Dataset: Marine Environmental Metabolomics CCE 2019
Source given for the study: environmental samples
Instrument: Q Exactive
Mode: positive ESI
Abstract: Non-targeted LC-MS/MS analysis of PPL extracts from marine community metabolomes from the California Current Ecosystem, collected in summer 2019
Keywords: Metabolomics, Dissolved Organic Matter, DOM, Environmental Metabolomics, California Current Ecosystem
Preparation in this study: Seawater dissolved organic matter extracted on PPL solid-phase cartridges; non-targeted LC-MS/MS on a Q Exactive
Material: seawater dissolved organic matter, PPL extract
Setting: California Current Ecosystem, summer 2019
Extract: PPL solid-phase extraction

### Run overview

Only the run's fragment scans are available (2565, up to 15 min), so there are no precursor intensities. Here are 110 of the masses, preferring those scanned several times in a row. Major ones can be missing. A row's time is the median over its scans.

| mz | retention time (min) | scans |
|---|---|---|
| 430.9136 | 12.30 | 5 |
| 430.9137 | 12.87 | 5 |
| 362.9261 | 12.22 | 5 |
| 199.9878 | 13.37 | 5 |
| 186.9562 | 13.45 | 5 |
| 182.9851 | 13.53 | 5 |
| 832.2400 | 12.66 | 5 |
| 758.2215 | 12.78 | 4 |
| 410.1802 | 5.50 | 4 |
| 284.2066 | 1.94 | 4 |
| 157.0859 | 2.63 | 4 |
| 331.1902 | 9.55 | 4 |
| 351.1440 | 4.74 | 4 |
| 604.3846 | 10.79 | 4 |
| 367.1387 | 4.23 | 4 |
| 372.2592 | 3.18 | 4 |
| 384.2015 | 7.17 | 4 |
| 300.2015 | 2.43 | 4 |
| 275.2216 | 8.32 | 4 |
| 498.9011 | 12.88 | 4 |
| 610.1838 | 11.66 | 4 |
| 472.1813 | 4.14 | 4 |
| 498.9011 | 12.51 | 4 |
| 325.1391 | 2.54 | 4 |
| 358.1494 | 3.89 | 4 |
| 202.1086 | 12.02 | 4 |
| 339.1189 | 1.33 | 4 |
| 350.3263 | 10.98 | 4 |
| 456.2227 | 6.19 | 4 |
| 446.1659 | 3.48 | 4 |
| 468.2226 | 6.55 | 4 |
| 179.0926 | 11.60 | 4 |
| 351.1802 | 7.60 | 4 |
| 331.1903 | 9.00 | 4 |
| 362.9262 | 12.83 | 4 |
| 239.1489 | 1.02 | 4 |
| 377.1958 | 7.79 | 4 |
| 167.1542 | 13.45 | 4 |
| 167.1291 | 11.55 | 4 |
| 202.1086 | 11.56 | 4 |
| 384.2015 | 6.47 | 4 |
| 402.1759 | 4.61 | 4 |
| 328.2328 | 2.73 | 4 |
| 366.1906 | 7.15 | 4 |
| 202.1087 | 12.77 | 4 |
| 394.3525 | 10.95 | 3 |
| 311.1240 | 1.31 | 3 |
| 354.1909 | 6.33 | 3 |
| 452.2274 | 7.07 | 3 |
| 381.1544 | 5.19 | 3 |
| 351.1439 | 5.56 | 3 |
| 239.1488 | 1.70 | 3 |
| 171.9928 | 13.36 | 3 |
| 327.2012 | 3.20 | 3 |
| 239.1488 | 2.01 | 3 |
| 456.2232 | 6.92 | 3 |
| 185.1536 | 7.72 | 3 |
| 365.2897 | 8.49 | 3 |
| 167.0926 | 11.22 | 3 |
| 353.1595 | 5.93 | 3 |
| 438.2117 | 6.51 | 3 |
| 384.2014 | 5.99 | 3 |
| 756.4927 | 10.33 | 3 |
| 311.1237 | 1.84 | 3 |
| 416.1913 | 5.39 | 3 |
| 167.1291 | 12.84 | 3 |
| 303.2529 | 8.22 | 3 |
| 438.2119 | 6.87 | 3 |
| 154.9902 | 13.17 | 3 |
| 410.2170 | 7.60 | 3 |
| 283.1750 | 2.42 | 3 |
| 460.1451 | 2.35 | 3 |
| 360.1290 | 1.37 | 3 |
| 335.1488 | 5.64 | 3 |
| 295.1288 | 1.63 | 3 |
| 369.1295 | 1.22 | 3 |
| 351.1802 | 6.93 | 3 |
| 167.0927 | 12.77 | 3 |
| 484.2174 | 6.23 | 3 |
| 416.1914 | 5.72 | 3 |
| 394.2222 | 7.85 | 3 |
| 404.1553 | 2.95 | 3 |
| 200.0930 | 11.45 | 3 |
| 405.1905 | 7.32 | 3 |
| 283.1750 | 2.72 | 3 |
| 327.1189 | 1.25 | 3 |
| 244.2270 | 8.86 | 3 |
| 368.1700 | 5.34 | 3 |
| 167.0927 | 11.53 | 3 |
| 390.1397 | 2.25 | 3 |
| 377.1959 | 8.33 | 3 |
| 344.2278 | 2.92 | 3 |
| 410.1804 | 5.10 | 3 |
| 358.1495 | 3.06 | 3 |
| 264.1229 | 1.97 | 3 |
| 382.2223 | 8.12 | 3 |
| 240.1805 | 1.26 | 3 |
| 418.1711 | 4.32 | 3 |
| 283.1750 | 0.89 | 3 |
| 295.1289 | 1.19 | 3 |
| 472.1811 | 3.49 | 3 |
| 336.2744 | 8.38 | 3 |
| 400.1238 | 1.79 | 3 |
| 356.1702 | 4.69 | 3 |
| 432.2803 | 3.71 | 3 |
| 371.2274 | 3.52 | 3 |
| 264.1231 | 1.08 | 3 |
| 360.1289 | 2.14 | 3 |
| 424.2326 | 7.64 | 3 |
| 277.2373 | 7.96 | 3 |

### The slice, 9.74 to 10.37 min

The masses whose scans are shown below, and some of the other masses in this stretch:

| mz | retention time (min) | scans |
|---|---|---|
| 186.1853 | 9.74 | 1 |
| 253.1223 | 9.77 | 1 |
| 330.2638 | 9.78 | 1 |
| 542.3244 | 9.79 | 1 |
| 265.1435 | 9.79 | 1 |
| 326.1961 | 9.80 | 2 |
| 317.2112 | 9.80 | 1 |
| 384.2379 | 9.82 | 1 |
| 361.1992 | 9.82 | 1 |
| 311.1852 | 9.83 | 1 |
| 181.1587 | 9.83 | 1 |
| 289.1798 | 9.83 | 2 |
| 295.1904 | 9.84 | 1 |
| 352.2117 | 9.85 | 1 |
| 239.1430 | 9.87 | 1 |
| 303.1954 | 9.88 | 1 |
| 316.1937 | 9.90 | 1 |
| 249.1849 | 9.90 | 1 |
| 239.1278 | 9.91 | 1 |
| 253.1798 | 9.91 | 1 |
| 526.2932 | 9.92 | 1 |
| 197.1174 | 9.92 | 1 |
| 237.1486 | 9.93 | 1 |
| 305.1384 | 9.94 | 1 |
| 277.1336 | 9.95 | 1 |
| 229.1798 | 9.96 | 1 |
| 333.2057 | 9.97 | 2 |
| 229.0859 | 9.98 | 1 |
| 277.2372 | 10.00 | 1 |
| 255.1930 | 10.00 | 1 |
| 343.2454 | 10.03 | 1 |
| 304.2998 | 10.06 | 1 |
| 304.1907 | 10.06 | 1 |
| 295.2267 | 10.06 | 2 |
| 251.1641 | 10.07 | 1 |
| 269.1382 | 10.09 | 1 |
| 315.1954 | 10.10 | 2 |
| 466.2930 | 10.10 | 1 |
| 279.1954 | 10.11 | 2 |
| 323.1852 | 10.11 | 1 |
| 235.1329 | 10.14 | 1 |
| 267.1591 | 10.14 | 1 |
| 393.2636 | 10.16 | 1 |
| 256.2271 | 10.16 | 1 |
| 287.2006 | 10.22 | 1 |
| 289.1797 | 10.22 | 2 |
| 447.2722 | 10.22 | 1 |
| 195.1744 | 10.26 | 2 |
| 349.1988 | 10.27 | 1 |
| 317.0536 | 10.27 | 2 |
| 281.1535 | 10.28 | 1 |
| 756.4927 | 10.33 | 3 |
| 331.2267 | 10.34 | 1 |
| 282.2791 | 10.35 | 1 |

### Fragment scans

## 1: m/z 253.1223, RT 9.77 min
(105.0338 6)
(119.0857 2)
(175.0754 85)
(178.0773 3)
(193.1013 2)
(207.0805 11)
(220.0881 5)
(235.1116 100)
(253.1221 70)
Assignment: Ion C17H17O2+, likely [M+H]+ of C17H16O2; structure open. Estimated probability 0.99.
Fragment ions:
- 105.0338 C7H5O+ (loss of C10H12O)
- 175.0754 C11H11O2+ (loss of C6H6)
- 207.0805 C15H11O+ (loss of C2H6O)
- 235.1116 C17H15O+ (loss of H2O)
- 253.1221 C17H17O2+ precursor

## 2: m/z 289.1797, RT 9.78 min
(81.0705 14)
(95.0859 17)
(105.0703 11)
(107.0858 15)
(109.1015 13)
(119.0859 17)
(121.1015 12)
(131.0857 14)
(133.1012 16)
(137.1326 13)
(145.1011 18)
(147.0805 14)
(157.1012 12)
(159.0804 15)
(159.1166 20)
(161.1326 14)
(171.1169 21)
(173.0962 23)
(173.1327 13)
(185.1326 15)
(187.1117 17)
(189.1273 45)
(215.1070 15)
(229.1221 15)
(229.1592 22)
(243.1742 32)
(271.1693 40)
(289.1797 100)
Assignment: Composition C18H25O3+; not identified further. Estimated probability 1.00.
Fragment ions:
- 81.0705 C6H9+
- 95.0859 C7H11+ (loss of C11H14O3)
- 105.0703 C8H9+ (loss of C10H16O3)
- 107.0858 C8H11+ (loss of C10H14O3)
- 109.1015 C8H13+ (loss of C10H12O3)
- 119.0859 C9H11+ (loss of C9H14O3)
- 121.1015 C9H13+ (loss of C9H12O3)
- 131.0857 C10H11+ (loss of C8H14O3)
- 133.1012 C10H13+ (loss of C8H12O3)
- 137.1326 C10H17+ (loss of C8H8O3)
- 145.1011 C11H13+ (loss of C7H12O3)
- 147.0805 C10H11O+ (loss of C8H14O2)
- 157.1012 C12H13+ (loss of C6H12O3)
- 159.0804 C11H11O+ (loss of C7H14O2)
- 159.1166 C12H15+ (loss of C6H10O3)
- 161.1326 C12H17+ (loss of C6H8O3)
- 171.1169 C13H15+ (loss of C5H10O3)
- 173.0962 C12H13O+ (loss of C6H12O2)
- 173.1327 C13H17+ (loss of C5H8O3)
- 185.1326 C14H17+ (loss of C4H8O3)
- 187.1117 C13H15O+ (loss of C5H10O2)
- 189.1273 C13H17O+ (loss of C5H8O2)
- 215.1070 C14H15O2+ (loss of C4H10O)
- 229.1221 C15H17O2+ (loss of C3H8O)
- 229.1592 C16H21O+ (loss of C2H4O2)
- 243.1742 C17H23O+ (loss of CH2O2)
- 271.1693 C18H23O2+ (loss of H2O)
- 289.1797 C18H25O3+ precursor

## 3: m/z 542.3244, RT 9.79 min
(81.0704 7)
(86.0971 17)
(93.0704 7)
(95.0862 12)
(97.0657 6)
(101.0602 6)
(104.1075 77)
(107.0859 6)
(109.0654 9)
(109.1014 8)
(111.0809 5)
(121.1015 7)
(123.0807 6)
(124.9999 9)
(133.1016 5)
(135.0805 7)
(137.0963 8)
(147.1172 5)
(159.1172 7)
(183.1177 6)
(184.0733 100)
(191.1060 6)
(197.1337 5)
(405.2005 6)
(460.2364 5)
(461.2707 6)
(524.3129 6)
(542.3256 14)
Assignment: lysophosphatidylcholine; LPC 20:5; C28H48NO7P; [M+H]+. Double-bond position and branching are not determined.
Fragment ions:
- 81.0704 C6H9+
- 86.0971 C5H12N+
- 93.0704 C7H9+
- 95.0862 C7H11+
- 97.0657 C6H9O+
- 101.0602 C5H9O2+
- 104.1075 C5H14NO+
- 107.0859 C8H11+
- 109.0654 C7H9O+
- 109.1014 C8H13+
- 111.0809 C7H11O+
- 121.1015 C9H13+
- 123.0807 C8H11O+
- 124.9999 C2H6O4P+
- 133.1016 C10H13+
- 135.0805 C9H11O+
- 137.0963 C9H13O+
- 147.1172 C11H15+
- 159.1172 C12H15+
- 183.1177 C14H15+
- 184.0733 C5H15NO4P+
- 197.1337 C15H17+
- 542.3256 C28H49NO7P+ precursor

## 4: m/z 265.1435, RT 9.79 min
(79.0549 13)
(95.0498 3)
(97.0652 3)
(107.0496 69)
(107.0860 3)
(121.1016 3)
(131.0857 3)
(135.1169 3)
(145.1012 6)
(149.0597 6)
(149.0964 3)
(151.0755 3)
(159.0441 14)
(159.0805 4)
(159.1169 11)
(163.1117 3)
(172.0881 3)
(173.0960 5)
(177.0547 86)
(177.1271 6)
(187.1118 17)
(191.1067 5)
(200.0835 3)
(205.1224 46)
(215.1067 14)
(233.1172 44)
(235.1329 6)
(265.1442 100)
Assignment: Composition C15H21O4+; not identified further. Estimated probability 1.00.
Fragment ions:
- 79.0549 C6H7+ (loss of C9H14O4)
- 107.0496 C7H7O+ (loss of C8H14O3)
- 145.1012 C11H13+ (loss of C4H8O4)
- 149.0597 C9H9O2+ (loss of C6H12O2)
- 159.0805 C11H11O+ (loss of C4H10O3)
- 159.1169 C12H15+ (loss of C3H6O4)
- 173.0960 C12H13O+ (loss of C3H8O3)
- 177.0547 C10H9O3+ (loss of C5H12O)
- 177.1271 C12H17O+ (loss of C3H4O3)
- 187.1118 C13H15O+ (loss of C2H6O3)
- 191.1067 C12H15O2+ (loss of C3H6O2)
- 205.1224 C13H17O2+ (loss of C2H4O2)
- 215.1067 C14H15O2+
- 233.1172 C14H17O3+ (loss of CH4O)
- 235.1329 C14H19O3+ (loss of CH2O)
- 265.1442 C15H21O4+ precursor

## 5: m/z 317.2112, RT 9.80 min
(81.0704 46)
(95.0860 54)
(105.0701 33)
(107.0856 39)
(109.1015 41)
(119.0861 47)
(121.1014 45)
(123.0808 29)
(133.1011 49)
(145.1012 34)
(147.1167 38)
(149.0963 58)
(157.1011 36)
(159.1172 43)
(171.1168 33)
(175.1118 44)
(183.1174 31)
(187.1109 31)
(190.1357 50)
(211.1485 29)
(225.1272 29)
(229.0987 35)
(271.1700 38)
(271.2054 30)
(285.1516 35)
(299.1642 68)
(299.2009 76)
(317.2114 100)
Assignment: Composition C20H29O3+; not identified further. Estimated probability 1.00.
Fragment ions:
- 81.0704 C6H9+
- 95.0860 C7H11+
- 105.0701 C8H9+
- 107.0856 C8H11+
- 109.1015 C8H13+
- 119.0861 C9H11+ (loss of C11H18O3)
- 121.1014 C9H13+ (loss of C11H16O3)
- 123.0808 C8H11O+ (loss of C12H18O2)
- 133.1011 C10H13+ (loss of C10H16O3)
- 145.1012 C11H13+ (loss of C9H16O3)
- 147.1167 C11H15+ (loss of C9H14O3)
- 149.0963 C10H13O+ (loss of C10H16O2)
- 157.1011 C12H13+ (loss of C8H16O3)
- 159.1172 C12H15+ (loss of C8H14O3)
- 171.1168 C13H15+ (loss of C7H14O3)
- 175.1118 C12H15O+ (loss of C8H14O2)
- 183.1174 C14H15+ (loss of C6H14O3)
- 190.1357 C13H18O+•
- 211.1485 C16H19+ (loss of C4H10O3)
- 271.1700 C18H23O2+ (loss of C2H6O)
- 299.2009 C20H27O2+ (loss of H2O)
- 317.2114 C20H29O3+ precursor

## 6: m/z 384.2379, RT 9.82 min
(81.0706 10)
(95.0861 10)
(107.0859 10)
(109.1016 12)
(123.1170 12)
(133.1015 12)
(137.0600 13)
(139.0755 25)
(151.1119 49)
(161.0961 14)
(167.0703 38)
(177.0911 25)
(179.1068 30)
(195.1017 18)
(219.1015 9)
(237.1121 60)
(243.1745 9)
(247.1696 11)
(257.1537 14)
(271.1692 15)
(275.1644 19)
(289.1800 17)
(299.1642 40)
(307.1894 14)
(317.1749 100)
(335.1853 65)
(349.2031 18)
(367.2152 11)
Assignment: Ion C20H34NO6+, likely [M+NH4]+ of C20H30O6; structure open. Estimated probability 1.00.
Fragment ions:
- 81.0706 C6H9+
- 95.0861 C7H11+
- 107.0859 C8H11+
- 109.1016 C8H13+
- 123.1170 C9H15+
- 133.1015 C10H13+
- 137.0600 C8H9O2+
- 139.0755 C8H11O2+
- 151.1119 C10H15O+
- 161.0961 C11H13O+
- 167.0703 C9H11O3+
- 177.0911 C11H13O2+
- 179.1068 C11H15O2+
- 195.1017 C11H15O3+ (loss of C9H19NO3)
- 237.1121 C13H17O4+ (loss of C7H17NO2)
- 243.1745 C17H23O+
- 247.1696 C16H23O2+ (loss of C4H11NO4)
- 257.1537 C17H21O2+
- 271.1692 C18H23O2+
- 275.1644 C17H23O3+
- 289.1800 C18H25O3+
- 299.1642 C19H23O3+
- 317.1749 C19H25O4+
- 349.2031 C20H29O5+ (loss of H2O + NH3)

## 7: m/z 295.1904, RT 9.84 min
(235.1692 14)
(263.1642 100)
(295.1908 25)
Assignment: Ion C17H27O4+, likely [M+H]+ of C17H26O4; structure open. Estimated probability 0.88.
Ranked candidates for C17H26O4 [M+H]+:
- COC(=O)C1CC2=C(CC(C)(C)CC2=O)OC1CC(C)C 0.09
- CCCCC1OC2=C(CC1C(=O)OC)C(=O)CC(C)(C)C2 0.07
- COC(=O)CCC1(CC=C(C)C)C(=O)CC(C)(C)CC1=O 0.06
- methyl 8-(3,4-dimethoxyphenyl)octanoate, COC(=O)CCCCCCCc1ccc(OC)c(OC)c1 0.05
- other 0.73
Fragment ions:
- 235.1692 C15H23O2+ (loss of C2H4O2)
- 263.1642 C16H23O3+ (loss of CH4O)
- 295.1908 C17H27O4+ precursor

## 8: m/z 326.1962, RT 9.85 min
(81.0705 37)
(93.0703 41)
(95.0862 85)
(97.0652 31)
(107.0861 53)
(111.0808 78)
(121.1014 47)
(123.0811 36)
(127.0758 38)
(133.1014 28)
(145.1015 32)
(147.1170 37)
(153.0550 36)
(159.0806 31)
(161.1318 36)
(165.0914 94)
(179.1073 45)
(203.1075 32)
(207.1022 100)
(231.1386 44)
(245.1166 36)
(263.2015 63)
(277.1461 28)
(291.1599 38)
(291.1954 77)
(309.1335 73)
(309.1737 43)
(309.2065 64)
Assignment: Best ion formula, uncertain: C17H28NO5+. Estimated probability 0.81.
Fragment ions:
- 81.0705 C6H9+
- 93.0703 C7H9+
- 95.0862 C7H11+
- 97.0652 C6H9O+
- 107.0861 C8H11+
- 111.0808 C7H11O+
- 121.1014 C9H13+
- 123.0811 C8H11O+
- 127.0758 C7H11O2+ (loss of C10H17NO3)
- 133.1014 C10H13+ (loss of C7H15NO5)
- 145.1015 C11H13+ (loss of C6H15NO5)
- 147.1170 C11H15+ (loss of C6H13NO5)
- 153.0550 C8H9O3+ (loss of C9H19NO2)
- 159.0806 C11H11O+
- 165.0914 C10H13O2+ (loss of C7H15NO3)
- 179.1073 C11H15O2+ (loss of C6H13NO3)
- 207.1022 C12H15O3+ (loss of C5H13NO2)
- 231.1386 C15H19O2+
- 291.1599 C17H23O4+ (loss of H2O + NH3)

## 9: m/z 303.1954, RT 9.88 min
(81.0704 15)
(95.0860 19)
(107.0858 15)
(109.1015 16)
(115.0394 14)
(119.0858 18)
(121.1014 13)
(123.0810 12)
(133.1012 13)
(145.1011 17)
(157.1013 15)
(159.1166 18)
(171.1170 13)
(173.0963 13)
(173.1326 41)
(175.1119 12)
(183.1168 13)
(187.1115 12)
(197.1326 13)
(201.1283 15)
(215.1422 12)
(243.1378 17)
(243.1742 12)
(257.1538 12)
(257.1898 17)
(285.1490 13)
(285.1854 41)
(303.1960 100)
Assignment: Composition C19H27O3+; not identified further. Estimated probability 1.00.
Fragment ions:
- 81.0704 C6H9+
- 95.0860 C7H11+
- 107.0858 C8H11+ (loss of C11H16O3)
- 109.1015 C8H13+ (loss of C11H14O3)
- 115.0394 C5H7O3+ (loss of C14H20)
- 119.0858 C9H11+ (loss of C10H16O3)
- 121.1014 C9H13+ (loss of C10H14O3)
- 123.0810 C8H11O+ (loss of C11H16O2)
- 133.1012 C10H13+ (loss of C9H14O3)
- 145.1011 C11H13+ (loss of C8H14O3)
- 157.1013 C12H13+ (loss of C7H14O3)
- 159.1166 C12H15+ (loss of C7H12O3)
- 171.1170 C13H15+ (loss of C6H12O3)
- 173.0963 C12H13O+ (loss of C7H14O2)
- 173.1326 C13H17+ (loss of C6H10O3)
- 175.1119 C12H15O+ (loss of C7H12O2)
- 183.1168 C14H15+ (loss of C5H12O3)
- 187.1115 C13H15O+ (loss of C6H12O2)
- 197.1326 C15H17+ (loss of C4H10O3)
- 201.1283 C14H17O+ (loss of C5H10O2)
- 243.1378 C16H19O2+ (loss of C3H8O)
- 243.1742 C17H23O+ (loss of C2H4O2)
- 257.1538 C17H21O2+ (loss of C2H6O)
- 257.1898 C18H25O+ (loss of CH2O2)
- 285.1854 C19H25O2+ (loss of H2O)
- 303.1960 C19H27O3+ precursor

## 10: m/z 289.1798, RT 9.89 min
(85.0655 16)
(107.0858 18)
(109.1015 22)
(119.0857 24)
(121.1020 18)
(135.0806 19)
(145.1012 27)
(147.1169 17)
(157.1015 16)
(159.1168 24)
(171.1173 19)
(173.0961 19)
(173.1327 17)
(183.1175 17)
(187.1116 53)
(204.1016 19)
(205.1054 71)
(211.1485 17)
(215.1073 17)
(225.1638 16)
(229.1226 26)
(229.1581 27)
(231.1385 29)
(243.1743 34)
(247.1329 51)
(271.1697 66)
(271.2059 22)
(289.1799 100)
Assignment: Composition C18H25O3+; not identified further. Estimated probability 0.97.
Ranked candidates for C18H24O3 [M+H]+:
- CC(=O)C=CC=C(C)C=CC1=C(C)C(=O)C(O)CC1(C)C 0.19
- Hynapene B, CC1=C(C=CC=CC(=O)O)C2C(C)CC(C)CC2CC1=O 0.06
- other 0.75
Fragment ions:
- 85.0655 C5H9O+
- 107.0858 C8H11+ (loss of C10H14O3)
- 109.1015 C8H13+ (loss of C10H12O3)
- 119.0857 C9H11+ (loss of C9H14O3)
- 121.1020 C9H13+ (loss of C9H12O3)
- 135.0806 C9H11O+ (loss of C9H14O2)
- 145.1012 C11H13+ (loss of C7H12O3)
- 147.1169 C11H15+ (loss of C7H10O3)
- 157.1015 C12H13+ (loss of C6H12O3)
- 159.1168 C12H15+ (loss of C6H10O3)
- 171.1173 C13H15+ (loss of C5H10O3)
- 173.0961 C12H13O+ (loss of C6H12O2)
- 173.1327 C13H17+ (loss of C5H8O3)
- 183.1175 C14H15+ (loss of C4H10O3)
- 187.1116 C13H15O+ (loss of C5H10O2)
- 211.1485 C16H19+ (loss of C2H6O3)
- 215.1073 C14H15O2+ (loss of C4H10O)
- 225.1638 C17H21+ (loss of CH2O2 + H2O)
- 229.1226 C15H17O2+ (loss of C3H8O)
- 231.1385 C15H19O2+ (loss of C3H6O)
- 243.1743 C17H23O+ (loss of CH2O2)
- 247.1329 C15H19O3+ (loss of C3H6)
- 271.1697 C18H23O2+ (loss of H2O)
- 289.1799 C18H25O3+ precursor

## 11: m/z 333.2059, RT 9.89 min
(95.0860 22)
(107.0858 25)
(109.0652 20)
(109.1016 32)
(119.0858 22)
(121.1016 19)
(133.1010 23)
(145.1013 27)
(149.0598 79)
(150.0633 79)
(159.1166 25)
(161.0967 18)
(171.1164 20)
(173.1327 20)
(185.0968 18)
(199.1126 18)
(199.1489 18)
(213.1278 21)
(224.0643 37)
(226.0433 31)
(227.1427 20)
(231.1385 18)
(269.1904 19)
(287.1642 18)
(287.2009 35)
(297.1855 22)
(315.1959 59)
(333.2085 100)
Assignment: Ion C20H29O4+, likely [M+H]+ of C20H28O4; structure open. Estimated probability 0.83.
Fragment ions:
- 95.0860 C7H11+
- 107.0858 C8H11+
- 109.0652 C7H9O+
- 109.1016 C8H13+
- 119.0858 C9H11+
- 121.1016 C9H13+
- 133.1010 C10H13+
- 145.1013 C11H13+ (loss of C9H16O4)
- 149.0598 C9H9O2+ (loss of C11H20O2)
- 159.1166 C12H15+ (loss of C8H14O4)
- 161.0967 C11H13O+ (loss of C9H16O3)
- 171.1164 C13H15+ (loss of C7H14O4)
- 173.1327 C13H17+ (loss of C7H12O4)
- 185.0968 C13H13O+ (loss of C7H16O3)
- 199.1126 C14H15O+ (loss of C6H14O3)
- 199.1489 C15H19+ (loss of C5H10O4)
- 213.1278 C15H17O+ (loss of C5H12O3)
- 231.1385 C15H19O2+ (loss of C5H10O2)
- 269.1904 C19H25O+ (loss of CH2O2 + H2O)
- 287.1642 C18H23O3+ (loss of C2H6O)
- 287.2009 C19H27O2+ (loss of CH2O2)
- 297.1855 C20H25O2+ (loss of 2 H2O)
- 315.1959 C20H27O3+ (loss of H2O)
- 333.2085 C20H29O4+ precursor

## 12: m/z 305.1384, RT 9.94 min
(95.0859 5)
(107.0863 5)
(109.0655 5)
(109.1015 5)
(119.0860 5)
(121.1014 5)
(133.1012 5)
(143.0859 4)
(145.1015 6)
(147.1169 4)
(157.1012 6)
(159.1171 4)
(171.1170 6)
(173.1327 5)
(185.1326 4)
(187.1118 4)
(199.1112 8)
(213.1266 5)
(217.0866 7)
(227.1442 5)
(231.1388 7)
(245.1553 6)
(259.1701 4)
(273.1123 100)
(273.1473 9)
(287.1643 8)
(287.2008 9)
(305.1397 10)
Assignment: Best ion formula, uncertain: C17H21O5+. Estimated probability 0.81.
Fragment ions:
- 95.0859 C7H11+
- 107.0863 C8H11+ (loss of C9H10O5)
- 109.0655 C7H9O+ (loss of C10H12O4)
- 109.1015 C8H13+ (loss of C9H8O5)
- 119.0860 C9H11+ (loss of C8H10O5)
- 121.1014 C9H13+ (loss of C8H8O5)
- 133.1012 C10H13+ (loss of C7H8O5)
- 145.1015 C11H13+ (loss of C6H8O5)
- 147.1169 C11H15+ (loss of C6H6O5)
- 157.1012 C12H13+ (loss of C5H8O5)
- 171.1170 C13H15+ (loss of C4H6O5)
- 173.1327 C13H17+ (loss of C4H4O5)
- 185.1326 C14H17+ (loss of C3H4O5)
- 187.1118 C13H15O+ (loss of C4H6O4)
- 217.0866 C13H13O3+ (loss of C4H8O2)
- 227.1442 C16H19O+ (loss of CH2O4)
- 231.1388 C15H19O2+ (loss of C2H2O3)
- 273.1123 C16H17O4+ (loss of CH4O)
- 305.1397 C17H21O5+ precursor

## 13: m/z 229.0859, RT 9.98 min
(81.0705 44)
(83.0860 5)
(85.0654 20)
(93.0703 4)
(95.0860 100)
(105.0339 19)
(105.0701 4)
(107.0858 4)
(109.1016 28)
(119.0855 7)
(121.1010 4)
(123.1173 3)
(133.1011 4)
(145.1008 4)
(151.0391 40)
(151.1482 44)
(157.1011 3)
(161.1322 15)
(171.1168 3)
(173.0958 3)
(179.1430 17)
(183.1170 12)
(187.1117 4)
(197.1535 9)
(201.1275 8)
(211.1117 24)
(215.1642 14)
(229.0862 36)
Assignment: Ion C14H13O3+, likely [M+H]+ of C14H12O3; structure open.

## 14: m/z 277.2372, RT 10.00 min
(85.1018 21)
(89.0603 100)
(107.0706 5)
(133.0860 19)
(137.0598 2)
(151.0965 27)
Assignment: Composition C15H33O4+; not identified further. Estimated probability 1.00. Class: Organooxygen compounds.
Fragment ions:
- 85.1018 C6H13+ (loss of C9H20O4)
- 107.0706 C4H11O3+ (loss of C11H22O)
- 151.0965 C6H15O4+ (loss of C9H18)

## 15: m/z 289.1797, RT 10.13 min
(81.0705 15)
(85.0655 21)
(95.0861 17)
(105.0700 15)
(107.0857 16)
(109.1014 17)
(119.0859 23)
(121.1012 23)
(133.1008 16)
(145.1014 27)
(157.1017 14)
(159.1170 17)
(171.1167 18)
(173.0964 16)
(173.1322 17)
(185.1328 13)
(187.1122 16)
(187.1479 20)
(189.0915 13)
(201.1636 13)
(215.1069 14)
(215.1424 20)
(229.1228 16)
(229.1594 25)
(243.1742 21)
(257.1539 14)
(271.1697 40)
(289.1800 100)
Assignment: Composition C18H25O3+; not identified further. Estimated probability 1.00.
Fragment ions:
- 81.0705 C6H9+
- 85.0655 C5H9O+
- 95.0861 C7H11+ (loss of C11H14O3)
- 105.0700 C8H9+ (loss of C10H16O3)
- 107.0857 C8H11+ (loss of C10H14O3)
- 109.1014 C8H13+ (loss of C10H12O3)
- 119.0859 C9H11+ (loss of C9H14O3)
- 121.1012 C9H13+ (loss of C9H12O3)
- 133.1008 C10H13+ (loss of C8H12O3)
- 145.1014 C11H13+ (loss of C7H12O3)
- 157.1017 C12H13+ (loss of C6H12O3)
- 159.1170 C12H15+ (loss of C6H10O3)
- 171.1167 C13H15+ (loss of C5H10O3)
- 173.0964 C12H13O+ (loss of C6H12O2)
- 173.1322 C13H17+ (loss of C5H8O3)
- 185.1328 C14H17+ (loss of C4H8O3)
- 187.1122 C13H15O+ (loss of C5H10O2)
- 187.1479 C14H19+ (loss of C4H6O3)
- 189.0915 C12H13O2+ (loss of C6H12O)
- 201.1636 C15H21+ (loss of C3H4O3)
- 215.1069 C14H15O2+ (loss of C4H10O)
- 229.1228 C15H17O2+ (loss of C3H8O)
- 229.1594 C16H21O+ (loss of C2H4O2)
- 243.1742 C17H23O+ (loss of CH2O2)
- 257.1539 C17H21O2+ (loss of CH4O)
- 271.1697 C18H23O2+ (loss of H2O)
- 289.1800 C18H25O3+ precursor

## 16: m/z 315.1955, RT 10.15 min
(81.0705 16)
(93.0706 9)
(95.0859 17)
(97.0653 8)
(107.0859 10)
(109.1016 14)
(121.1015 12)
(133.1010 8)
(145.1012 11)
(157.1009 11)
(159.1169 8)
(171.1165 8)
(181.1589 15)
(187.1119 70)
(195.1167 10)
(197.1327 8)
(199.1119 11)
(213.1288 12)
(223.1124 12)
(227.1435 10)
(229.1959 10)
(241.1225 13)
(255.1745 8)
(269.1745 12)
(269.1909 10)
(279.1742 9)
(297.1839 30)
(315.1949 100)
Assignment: Composition C20H27O3+; not identified further. Estimated probability 0.99.
Fragment ions:
- 81.0705 C6H9+
- 93.0706 C7H9+
- 95.0859 C7H11+
- 97.0653 C6H9O+
- 107.0859 C8H11+
- 109.1016 C8H13+
- 121.1015 C9H13+ (loss of C11H14O3)
- 133.1010 C10H13+ (loss of C10H14O3)
- 145.1012 C11H13+ (loss of C9H14O3)
- 157.1009 C12H13+ (loss of C8H14O3)
- 159.1169 C12H15+ (loss of C8H12O3)
- 171.1165 C13H15+ (loss of C7H12O3)
- 181.1589 C12H21O+ (loss of C8H6O2)
- 187.1119 C13H15O+ (loss of C7H12O2)
- 195.1167 C15H15+ (loss of C5H12O3)
- 197.1327 C15H17+ (loss of C5H10O3)
- 199.1119 C14H15O+ (loss of C6H12O2)
- 213.1288 C15H17O+ (loss of C5H10O2)
- 227.1435 C16H19O+ (loss of C4H8O2)
- 229.1959 C17H25+ (loss of C3H2O3)
- 241.1225 C16H17O2+ (loss of C4H10O)
- 255.1745 C18H23O+ (loss of C2H4O2)
- 269.1909 C19H25O+ (loss of CH2O2)
- 315.1949 C20H27O3+ precursor

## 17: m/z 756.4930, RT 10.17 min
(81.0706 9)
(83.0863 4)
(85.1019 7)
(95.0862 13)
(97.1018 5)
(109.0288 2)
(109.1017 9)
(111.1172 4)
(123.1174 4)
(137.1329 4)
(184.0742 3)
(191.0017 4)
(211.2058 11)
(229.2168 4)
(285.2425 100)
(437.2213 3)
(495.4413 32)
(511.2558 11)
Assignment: Lipid: SQDG 14:0_14:0 (C37H70O12S, [M+NH4]+).
Fragment ions:
- 81.0706 C6H9+
- 85.1019 C6H13+
- 95.0862 C7H11+
- 97.1018 C7H13+
- 109.1017 C8H13+
- 111.1172 C8H15+
- 123.1174 C9H15+
- 211.2058 C14H27O+
- 229.2168 C14H29O2+
- 285.2425 C17H33O3+
- 495.4413 C31H59O4+

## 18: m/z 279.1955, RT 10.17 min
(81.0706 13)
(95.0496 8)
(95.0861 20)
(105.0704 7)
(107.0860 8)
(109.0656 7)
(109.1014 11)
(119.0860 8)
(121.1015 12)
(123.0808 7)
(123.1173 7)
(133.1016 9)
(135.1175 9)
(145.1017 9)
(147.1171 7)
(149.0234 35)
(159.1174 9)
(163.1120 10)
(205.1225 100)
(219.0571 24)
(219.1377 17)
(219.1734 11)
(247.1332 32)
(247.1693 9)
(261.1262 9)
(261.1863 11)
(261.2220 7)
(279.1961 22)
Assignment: Composition C17H27O3+; not identified further. Estimated probability 1.00.
Fragment ions:
- 81.0706 C6H9+ (loss of C11H18O3)
- 95.0496 C6H7O+ (loss of C11H20O2)
- 95.0861 C7H11+ (loss of C10H16O3)
- 105.0704 C8H9+ (loss of C9H18O3)
- 107.0860 C8H11+ (loss of C9H16O3)
- 109.0656 C7H9O+ (loss of C10H18O2)
- 109.1014 C8H13+ (loss of C9H14O3)
- 119.0860 C9H11+ (loss of C8H16O3)
- 121.1015 C9H13+ (loss of C8H14O3)
- 123.0808 C8H11O+ (loss of C9H16O2)
- 123.1173 C9H15+ (loss of C8H12O3)
- 133.1016 C10H13+ (loss of C7H14O3)
- 135.1175 C10H15+ (loss of C7H12O3)
- 145.1017 C11H13+ (loss of C6H14O3)
- 147.1171 C11H15+ (loss of C6H12O3)
- 159.1174 C12H15+ (loss of C5H12O3)
- 163.1120 C11H15O+ (loss of C6H12O2)
- 205.1225 C13H17O2+ (loss of C4H10O)
- 219.1377 C14H19O2+ (loss of C3H8O)
- 247.1693 C16H23O2+ (loss of CH4O)
- 261.1863 C17H25O2+ (loss of H2O)
- 279.1961 C17H27O3+ precursor

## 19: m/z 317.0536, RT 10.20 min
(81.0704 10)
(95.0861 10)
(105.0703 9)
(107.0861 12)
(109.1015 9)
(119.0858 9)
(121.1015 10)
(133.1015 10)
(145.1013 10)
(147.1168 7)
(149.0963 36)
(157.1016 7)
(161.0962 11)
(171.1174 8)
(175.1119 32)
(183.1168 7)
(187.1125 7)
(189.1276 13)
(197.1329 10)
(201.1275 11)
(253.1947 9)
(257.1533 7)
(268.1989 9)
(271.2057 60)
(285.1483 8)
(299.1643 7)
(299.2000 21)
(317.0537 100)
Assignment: Low-mass fragments fit 109.1015 C8H13+, 107.0861 C8H11+, 105.0703 C8H9+, 95.0861 C7H11+, 81.0704 C6H9+.

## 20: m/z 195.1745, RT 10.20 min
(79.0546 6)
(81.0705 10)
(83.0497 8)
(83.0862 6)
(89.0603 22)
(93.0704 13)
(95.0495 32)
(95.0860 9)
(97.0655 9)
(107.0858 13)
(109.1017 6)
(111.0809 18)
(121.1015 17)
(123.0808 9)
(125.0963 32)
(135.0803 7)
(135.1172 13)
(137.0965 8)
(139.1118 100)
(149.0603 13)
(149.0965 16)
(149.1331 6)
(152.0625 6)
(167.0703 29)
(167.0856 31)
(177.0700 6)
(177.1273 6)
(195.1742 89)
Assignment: Composition C13H23O+; not identified further. Estimated probability 1.00.
Fragment ions:
- 79.0546 C6H7+ (loss of C7H16O)
- 81.0705 C6H9+ (loss of C7H14O)
- 83.0497 C5H7O+ (loss of C8H16)
- 83.0862 C6H11+ (loss of C7H12O)
- 93.0704 C7H9+ (loss of C6H14O)
- 95.0495 C6H7O+ (loss of C7H16)
- 95.0860 C7H11+ (loss of C6H12O)
- 97.0655 C6H9O+ (loss of C7H14)
- 107.0858 C8H11+ (loss of C5H12O)
- 109.1017 C8H13+ (loss of C5H10O)
- 111.0809 C7H11O+ (loss of C6H12)
- 121.1015 C9H13+ (loss of C4H10O)
- 123.0808 C8H11O+ (loss of C5H12)
- 125.0963 C8H13O+ (loss of C5H10)
- 135.1172 C10H15+ (loss of C3H8O)
- 137.0965 C9H13O+ (loss of C4H10)
- 139.1118 C9H15O+ (loss of C4H8)
- 149.1331 C11H17+ (loss of C2H6O)
- 195.1742 C13H23O+ precursor

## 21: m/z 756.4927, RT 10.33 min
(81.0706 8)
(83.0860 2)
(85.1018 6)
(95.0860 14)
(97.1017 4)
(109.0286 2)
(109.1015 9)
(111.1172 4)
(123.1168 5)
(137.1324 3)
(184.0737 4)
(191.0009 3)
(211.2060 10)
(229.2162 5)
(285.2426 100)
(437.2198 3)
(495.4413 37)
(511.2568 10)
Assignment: Lipid: SQDG 14:0_14:0 (C37H70O12S, [M+NH4]+). Branching and the place of the chain on the backbone are not determined.
Fragment ions:
- 81.0706 C6H9+
- 85.1018 C6H13+
- 95.0860 C7H11+
- 97.1017 C7H13+
- 109.1015 C8H13+
- 123.1168 C9H15+
- 211.2060 C14H27O+
- 229.2162 C14H29O2+
- 285.2426 C17H33O3+
- 495.4413 C31H59O4+

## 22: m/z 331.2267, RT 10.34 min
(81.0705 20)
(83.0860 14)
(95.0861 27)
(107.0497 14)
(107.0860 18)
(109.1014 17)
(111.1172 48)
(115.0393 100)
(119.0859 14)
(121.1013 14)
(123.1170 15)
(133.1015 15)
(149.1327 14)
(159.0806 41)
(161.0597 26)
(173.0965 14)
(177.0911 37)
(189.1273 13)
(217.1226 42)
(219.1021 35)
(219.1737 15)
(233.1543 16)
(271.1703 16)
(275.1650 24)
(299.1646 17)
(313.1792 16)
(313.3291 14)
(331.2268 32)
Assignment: Ion C21H31O3+, likely [M+H]+ of C21H30O3; structure open. Estimated probability 0.83.
Fragment ions:
- 81.0705 C6H9+
- 83.0860 C6H11+
- 95.0861 C7H11+
- 107.0497 C7H7O+
- 107.0860 C8H11+
- 109.1014 C8H13+
- 111.1172 C8H15+
- 115.0393 C5H7O3+
- 119.0859 C9H11+
- 121.1013 C9H13+
- 123.1170 C9H15+
- 133.1015 C10H13+ (loss of C11H18O3)
- 149.1327 C11H17+ (loss of C10H14O3)
- 159.0806 C11H11O+ (loss of C10H20O2)
- 161.0597 C10H9O2+ (loss of C11H22O)
- 173.0965 C12H13O+ (loss of C9H18O2)
- 177.0911 C11H13O2+ (loss of C10H18O)
- 189.1273 C13H17O+ (loss of C8H14O2)
- 217.1226 C14H17O2+ (loss of C7H14O)
- 219.1021 C13H15O3+ (loss of C8H16)
- 233.1543 C15H21O2+ (loss of C6H10O)
- 271.1703 C18H23O2+ (loss of C3H8O)
- 275.1650 C17H23O3+ (loss of C4H8)
- 331.2268 C21H31O3+ precursor

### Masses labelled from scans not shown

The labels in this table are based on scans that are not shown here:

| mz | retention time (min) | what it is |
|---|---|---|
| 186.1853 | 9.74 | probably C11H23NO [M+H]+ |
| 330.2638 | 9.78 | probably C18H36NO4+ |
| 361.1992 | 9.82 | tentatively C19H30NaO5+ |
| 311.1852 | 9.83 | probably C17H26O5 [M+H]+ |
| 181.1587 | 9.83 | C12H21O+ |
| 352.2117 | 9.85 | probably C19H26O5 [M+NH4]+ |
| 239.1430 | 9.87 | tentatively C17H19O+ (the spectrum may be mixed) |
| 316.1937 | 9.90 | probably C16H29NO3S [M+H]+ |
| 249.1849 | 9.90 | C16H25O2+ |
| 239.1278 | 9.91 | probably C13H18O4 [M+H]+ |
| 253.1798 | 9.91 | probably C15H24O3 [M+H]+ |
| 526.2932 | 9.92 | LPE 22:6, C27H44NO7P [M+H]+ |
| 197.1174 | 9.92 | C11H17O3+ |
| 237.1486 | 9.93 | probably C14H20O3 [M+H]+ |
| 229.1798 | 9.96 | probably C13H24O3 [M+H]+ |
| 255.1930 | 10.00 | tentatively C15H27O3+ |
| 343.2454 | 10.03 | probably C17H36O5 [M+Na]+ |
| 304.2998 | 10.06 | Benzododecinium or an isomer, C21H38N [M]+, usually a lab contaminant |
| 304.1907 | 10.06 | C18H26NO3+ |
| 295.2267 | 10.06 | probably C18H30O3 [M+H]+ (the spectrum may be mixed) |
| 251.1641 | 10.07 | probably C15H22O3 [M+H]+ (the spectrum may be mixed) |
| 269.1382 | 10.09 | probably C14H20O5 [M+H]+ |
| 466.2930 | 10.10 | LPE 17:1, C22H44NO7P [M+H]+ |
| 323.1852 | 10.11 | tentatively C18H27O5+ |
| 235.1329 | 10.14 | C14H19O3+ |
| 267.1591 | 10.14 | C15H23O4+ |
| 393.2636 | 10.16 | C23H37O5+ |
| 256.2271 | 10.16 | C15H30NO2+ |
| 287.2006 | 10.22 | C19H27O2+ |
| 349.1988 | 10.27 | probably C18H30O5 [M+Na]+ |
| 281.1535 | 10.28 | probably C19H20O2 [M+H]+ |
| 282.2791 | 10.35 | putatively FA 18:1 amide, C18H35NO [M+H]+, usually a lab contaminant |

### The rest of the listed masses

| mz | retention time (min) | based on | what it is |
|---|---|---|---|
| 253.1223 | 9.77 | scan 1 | probably C17H16O2 [M+H]+ |
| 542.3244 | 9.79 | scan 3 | LPC 20:5, C28H48NO7P [M+H]+ |
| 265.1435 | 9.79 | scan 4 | C15H21O4+ |
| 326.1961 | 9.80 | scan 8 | tentatively C17H28NO5+ |
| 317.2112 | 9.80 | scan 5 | C20H29O3+ |
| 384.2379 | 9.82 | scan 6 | probably C20H30O6 [M+NH4]+ |
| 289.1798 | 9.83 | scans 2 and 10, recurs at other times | C18H25O3+ (perhaps background, or a peak's tail) |
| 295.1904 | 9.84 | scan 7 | probably C17H26O4 [M+H]+ |
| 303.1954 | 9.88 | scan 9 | C19H27O3+ |
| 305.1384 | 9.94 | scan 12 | tentatively C17H21O5+ |
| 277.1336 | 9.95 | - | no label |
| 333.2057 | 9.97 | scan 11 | probably C20H28O4 [M+H]+ |
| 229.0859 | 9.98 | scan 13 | probably C14H12O3 [M+H]+ |
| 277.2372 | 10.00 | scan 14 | C15H33O4+ |
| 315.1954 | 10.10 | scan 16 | C20H27O3+ |
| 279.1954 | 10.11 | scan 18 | C17H27O3+ |
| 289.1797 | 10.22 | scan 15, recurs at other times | C18H25O3+ (perhaps background, or a peak's tail) |
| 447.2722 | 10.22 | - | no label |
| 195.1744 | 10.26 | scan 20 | C13H23O+ |
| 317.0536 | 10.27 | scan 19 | no label |
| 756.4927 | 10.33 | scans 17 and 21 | SQDG 14:0_14:0, C37H70O12S [M+NH4]+ |
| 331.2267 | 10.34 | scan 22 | probably C21H30O3 [M+H]+ |